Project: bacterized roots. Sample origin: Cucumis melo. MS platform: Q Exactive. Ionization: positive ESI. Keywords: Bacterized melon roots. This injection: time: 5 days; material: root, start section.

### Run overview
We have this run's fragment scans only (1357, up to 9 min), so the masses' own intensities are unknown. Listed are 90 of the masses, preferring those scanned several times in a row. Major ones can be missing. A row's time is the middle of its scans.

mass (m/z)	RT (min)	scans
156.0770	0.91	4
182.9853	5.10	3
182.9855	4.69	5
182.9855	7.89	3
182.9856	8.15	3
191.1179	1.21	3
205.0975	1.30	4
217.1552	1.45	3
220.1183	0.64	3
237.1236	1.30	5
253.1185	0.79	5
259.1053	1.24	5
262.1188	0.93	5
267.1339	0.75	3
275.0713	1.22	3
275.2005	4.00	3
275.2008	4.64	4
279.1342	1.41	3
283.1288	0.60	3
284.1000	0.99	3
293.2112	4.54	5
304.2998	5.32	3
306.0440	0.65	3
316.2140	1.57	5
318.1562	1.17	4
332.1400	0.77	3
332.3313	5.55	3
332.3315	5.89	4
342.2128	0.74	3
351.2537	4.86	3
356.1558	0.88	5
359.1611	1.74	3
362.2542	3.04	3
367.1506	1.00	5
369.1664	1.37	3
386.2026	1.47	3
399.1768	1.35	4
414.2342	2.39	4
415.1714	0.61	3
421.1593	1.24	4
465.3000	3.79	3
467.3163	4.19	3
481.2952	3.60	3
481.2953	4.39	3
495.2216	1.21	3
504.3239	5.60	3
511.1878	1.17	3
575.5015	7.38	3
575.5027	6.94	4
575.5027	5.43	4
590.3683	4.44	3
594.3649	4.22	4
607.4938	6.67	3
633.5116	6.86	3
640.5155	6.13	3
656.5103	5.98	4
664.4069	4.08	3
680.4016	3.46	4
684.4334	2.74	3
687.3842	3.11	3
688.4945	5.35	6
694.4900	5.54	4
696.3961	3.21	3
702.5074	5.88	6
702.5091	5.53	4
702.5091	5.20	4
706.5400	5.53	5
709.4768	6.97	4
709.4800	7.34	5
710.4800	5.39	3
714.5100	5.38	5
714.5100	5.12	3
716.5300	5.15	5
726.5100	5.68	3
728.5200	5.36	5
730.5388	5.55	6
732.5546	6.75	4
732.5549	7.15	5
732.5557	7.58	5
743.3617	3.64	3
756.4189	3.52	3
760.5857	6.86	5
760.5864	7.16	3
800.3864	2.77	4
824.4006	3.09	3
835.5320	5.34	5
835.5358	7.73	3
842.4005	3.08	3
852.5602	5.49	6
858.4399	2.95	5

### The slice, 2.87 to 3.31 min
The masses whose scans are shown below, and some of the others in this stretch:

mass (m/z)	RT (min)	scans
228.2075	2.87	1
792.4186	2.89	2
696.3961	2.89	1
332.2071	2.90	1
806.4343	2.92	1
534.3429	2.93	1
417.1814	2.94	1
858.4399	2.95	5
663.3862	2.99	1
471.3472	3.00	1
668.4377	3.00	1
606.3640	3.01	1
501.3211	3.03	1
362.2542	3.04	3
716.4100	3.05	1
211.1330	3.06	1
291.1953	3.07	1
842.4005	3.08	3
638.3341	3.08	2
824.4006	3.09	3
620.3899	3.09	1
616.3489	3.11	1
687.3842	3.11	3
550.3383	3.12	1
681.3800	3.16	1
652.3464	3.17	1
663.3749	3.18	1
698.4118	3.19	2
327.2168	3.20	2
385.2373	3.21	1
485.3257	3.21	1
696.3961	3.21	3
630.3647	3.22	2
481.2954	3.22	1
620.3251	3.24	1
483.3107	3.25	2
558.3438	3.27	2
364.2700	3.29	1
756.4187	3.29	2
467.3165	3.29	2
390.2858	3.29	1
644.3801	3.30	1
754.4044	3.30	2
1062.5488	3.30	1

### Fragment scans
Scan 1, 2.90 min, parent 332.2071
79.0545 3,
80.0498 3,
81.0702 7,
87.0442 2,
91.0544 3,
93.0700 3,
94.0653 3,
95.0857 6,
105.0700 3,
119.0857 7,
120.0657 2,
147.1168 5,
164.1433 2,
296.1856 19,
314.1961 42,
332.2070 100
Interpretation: Composition C16H30NO6+; not identified further. Confidence 0.99.

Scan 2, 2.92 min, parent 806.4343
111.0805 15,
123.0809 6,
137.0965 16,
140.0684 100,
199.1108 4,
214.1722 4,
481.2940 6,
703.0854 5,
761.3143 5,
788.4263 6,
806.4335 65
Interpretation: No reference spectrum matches. Formula: undetermined. Fragments with one fitting formula: 137.0965 C9H13O+, 123.0809 C8H11O+.

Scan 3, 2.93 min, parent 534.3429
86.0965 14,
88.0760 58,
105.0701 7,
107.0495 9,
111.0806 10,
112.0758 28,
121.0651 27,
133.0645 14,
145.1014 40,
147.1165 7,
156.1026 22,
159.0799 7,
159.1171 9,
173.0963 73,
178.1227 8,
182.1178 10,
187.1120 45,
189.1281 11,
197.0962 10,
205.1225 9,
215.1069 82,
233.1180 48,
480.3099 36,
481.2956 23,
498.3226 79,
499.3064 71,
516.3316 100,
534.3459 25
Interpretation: Composition C30H48NO7+; not identified further. Confidence 0.93.

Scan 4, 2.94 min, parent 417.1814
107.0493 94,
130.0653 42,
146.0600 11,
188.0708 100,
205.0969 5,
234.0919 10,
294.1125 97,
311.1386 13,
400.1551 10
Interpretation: Ion C25H25N2O4+, likely [M+H]+ of C25H24N2O4; structure open. Confidence 0.99.

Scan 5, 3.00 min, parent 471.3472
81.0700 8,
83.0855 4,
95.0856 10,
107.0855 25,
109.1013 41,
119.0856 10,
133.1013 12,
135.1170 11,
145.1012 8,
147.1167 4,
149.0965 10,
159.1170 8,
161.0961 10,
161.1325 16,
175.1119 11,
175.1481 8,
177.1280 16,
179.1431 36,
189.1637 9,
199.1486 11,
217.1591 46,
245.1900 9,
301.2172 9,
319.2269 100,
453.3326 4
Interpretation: Composition C30H47O4+; not identified further. Confidence 1.00.

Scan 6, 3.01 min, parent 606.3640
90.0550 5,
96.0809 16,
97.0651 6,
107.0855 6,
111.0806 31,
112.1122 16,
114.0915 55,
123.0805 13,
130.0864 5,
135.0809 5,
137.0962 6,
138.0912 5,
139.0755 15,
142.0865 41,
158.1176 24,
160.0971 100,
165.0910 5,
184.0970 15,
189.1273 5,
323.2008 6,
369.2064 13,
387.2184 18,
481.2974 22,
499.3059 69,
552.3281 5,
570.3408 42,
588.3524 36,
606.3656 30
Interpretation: Ion C33H52NO9+, likely [M+H]+ of C33H51NO9; structure open. Confidence 0.91. Class: Steroids and steroid derivatives.

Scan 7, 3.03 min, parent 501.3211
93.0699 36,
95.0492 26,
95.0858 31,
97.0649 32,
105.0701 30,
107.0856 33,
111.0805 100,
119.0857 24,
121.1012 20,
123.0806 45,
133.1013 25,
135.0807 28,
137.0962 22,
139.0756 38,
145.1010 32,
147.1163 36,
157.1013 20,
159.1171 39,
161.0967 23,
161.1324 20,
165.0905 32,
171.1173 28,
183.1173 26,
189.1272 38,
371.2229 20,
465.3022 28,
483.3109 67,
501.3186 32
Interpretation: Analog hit: 3-Epi-Isocucurbitacin D | CC(C)(O)C=CC(=O)C(C)(O)C1C(O)CC2(C)C3CC=C4C(CC(=O)C(O)C4(C)C)C3(C)C(=O)CC12C | [M+H-H2O]+ | delta +2.0157 | +H2. Ion formula C30H45O6+. Suggests two more hydrogens (a reduced form). The formula is firmer than the structure.

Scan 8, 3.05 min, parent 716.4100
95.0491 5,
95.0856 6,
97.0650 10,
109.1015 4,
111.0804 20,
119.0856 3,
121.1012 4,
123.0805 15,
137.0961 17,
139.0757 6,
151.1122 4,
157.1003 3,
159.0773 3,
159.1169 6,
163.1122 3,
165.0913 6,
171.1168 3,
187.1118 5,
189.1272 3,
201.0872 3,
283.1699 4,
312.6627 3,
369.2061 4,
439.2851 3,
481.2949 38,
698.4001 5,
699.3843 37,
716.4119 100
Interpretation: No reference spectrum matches. Candidate ion formulas, none certain: C38H58N3O10+, score 0.33. Losses from the precursor: NH3 to 699.3843, H2O to 698.4001. Fragments with one fitting formula: 159.1169 C12H15+, 151.1122 C10H15O+, 109.1015 C8H13+, 97.0650 C6H9O+, 95.0856 C7H11+.

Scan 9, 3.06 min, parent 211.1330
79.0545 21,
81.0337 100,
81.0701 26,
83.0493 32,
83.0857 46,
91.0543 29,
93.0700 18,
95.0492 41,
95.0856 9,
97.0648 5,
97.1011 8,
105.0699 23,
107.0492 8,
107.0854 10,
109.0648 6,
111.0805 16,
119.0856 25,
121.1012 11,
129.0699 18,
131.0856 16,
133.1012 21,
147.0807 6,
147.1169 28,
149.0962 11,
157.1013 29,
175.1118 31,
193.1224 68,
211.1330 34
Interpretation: Composition C12H19O3+; not identified further. Confidence 1.00.

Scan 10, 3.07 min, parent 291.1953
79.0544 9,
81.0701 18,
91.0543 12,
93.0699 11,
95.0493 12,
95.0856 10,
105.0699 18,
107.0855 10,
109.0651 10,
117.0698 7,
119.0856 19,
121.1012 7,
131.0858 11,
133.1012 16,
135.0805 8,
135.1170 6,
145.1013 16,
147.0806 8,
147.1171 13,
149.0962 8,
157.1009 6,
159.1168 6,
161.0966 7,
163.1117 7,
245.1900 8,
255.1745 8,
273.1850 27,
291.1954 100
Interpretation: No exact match. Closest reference: FA 18:4+1O, CCC=CCC1C(=O)C=CC1CCCCCCCC(=O)O ([M+H-H2O]+ 275.2006), shifted by +15.9949 (+O). Ion formula C18H27O3+. Most simply an extra oxygen (hydroxylated or oxidized form), position undetermined. The link is tentative.

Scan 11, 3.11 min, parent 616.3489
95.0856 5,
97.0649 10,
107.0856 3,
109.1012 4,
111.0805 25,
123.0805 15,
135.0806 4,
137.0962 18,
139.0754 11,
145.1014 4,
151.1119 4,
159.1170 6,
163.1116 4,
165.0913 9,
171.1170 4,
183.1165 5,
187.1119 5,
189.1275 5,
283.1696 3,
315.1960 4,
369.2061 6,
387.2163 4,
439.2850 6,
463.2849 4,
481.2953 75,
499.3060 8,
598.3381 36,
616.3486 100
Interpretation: Level 4: C34H50NO9+.

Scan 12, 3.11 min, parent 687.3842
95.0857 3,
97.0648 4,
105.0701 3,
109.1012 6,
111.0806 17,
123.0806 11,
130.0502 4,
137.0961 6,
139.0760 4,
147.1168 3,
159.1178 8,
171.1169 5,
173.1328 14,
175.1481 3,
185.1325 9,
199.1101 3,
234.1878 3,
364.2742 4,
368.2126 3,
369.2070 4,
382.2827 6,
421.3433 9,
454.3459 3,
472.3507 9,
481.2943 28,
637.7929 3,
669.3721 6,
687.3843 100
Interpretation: Tentative composition C37H55N2O10+. This scan alone may not settle the call. Confidence 0.71.

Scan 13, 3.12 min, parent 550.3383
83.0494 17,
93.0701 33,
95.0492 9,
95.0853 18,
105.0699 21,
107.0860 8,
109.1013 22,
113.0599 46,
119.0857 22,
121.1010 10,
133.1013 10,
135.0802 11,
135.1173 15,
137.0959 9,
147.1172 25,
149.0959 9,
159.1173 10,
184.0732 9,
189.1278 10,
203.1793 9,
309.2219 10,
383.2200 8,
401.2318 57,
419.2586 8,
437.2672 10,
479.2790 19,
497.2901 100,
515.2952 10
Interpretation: Ion C30H48NO8+, likely [M+NH4]+ of C30H44O8; structure open. Confidence 0.97.

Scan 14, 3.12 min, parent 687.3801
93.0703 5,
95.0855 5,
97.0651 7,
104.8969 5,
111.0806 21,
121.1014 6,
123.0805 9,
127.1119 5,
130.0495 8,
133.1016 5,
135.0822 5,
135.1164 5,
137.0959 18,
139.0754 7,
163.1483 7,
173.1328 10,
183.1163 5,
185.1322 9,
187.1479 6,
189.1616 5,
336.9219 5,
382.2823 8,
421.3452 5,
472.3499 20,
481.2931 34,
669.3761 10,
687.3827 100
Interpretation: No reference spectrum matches. Formula: undetermined. Fragments with one fitting formula: 173.1328 C13H17+, 163.1483 C12H19+, 130.0495 C5H8NO3+, 111.0806 C7H11O+, 97.0651 C6H9O+.

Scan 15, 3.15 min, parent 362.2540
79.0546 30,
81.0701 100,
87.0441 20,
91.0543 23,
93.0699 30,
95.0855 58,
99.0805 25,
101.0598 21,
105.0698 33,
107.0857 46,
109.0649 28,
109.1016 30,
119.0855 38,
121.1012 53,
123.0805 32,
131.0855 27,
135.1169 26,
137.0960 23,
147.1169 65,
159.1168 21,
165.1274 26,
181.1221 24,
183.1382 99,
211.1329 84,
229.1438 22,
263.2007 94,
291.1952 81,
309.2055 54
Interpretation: Ion C18H36NO6+, likely [M+NH4]+ of C18H32O6; structure open. Confidence 0.98.

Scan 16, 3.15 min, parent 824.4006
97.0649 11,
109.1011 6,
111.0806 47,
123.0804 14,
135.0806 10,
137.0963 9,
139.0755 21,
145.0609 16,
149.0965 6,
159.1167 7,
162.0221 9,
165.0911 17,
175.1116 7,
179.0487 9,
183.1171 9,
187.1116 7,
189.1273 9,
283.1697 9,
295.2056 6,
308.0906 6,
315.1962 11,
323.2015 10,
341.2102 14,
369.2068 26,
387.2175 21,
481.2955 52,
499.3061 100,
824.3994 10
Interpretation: Tentative composition C40H62N3O13S+. Confidence 0.52.

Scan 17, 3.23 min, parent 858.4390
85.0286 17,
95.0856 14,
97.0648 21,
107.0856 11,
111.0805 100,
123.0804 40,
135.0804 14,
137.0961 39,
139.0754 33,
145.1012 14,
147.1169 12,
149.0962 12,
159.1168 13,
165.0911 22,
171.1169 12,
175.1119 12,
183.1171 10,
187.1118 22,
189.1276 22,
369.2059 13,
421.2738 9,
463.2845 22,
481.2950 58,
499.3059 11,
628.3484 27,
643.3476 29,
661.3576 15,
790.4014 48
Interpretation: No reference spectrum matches. Formula: undetermined. Fragments with one fitting formula: 145.1012 C11H13+, 111.0805 C7H11O+, 97.0648 C6H9O+, 95.0856 C7H11+, 85.0286 C4H5O2+.

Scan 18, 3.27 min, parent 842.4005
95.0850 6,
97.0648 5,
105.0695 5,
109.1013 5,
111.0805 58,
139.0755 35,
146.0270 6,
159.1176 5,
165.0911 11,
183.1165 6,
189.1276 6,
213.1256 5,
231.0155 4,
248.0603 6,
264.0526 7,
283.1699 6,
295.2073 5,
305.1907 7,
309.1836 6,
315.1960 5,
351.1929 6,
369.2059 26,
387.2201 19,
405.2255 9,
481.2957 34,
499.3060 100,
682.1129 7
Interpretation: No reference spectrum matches. Formula: undetermined. Fragments with one fitting formula: 159.1176 C12H15+, 111.0805 C7H11O+, 95.0850 C7H11+.

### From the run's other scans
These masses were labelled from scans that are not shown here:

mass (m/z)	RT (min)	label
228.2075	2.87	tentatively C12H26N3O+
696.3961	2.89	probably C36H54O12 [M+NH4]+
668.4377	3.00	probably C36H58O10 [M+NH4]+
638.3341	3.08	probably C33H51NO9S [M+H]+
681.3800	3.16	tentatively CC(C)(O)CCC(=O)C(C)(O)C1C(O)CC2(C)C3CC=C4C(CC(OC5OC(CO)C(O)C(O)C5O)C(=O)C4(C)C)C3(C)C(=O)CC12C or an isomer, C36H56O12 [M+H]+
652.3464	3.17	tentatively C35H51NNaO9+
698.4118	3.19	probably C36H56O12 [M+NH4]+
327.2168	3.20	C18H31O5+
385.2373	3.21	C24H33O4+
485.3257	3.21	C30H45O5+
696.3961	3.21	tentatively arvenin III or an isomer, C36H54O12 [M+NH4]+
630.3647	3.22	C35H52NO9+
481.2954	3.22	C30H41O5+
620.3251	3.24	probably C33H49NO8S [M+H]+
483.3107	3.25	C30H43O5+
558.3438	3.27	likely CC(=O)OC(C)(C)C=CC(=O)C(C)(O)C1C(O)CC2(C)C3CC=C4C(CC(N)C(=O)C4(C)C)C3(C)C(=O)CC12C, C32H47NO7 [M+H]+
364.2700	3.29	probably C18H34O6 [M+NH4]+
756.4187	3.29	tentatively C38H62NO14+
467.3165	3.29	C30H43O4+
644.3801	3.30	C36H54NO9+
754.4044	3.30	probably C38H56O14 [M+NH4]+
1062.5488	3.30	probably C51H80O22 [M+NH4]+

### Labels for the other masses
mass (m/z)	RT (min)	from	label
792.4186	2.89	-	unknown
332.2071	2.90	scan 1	C16H30NO6+
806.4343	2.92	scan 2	unknown
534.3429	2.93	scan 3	C30H48NO7+
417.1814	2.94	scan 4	probably C25H24N2O4 [M+H]+
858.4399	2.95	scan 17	unknown
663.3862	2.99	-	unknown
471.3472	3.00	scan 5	C30H47O4+
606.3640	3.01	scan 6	probably C33H51NO9 [M+H]+
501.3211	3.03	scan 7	C30H45O6+
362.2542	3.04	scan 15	probably C18H32O6 [M+NH4]+
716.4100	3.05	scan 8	unknown
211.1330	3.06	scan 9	C12H19O3+
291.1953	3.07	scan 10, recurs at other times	C18H27O3+ (perhaps background, or a peak's tail)
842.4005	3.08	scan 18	unknown
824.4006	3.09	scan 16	tentatively C40H62N3O13S+
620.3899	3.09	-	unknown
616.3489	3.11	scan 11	C34H50NO9+
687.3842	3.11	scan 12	tentatively C37H55N2O10+
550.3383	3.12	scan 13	probably C30H44O8 [M+NH4]+
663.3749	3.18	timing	probably [M+H-H2O]+ of the molecule that gives 698.4118 (C36H56O12)
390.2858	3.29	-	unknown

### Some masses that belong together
- At 3.19 min, 2 masses probably come from one molecule, C36H56O12: 698.4118 [M+NH4]+ and 663.3749 [M+H-H2O]+.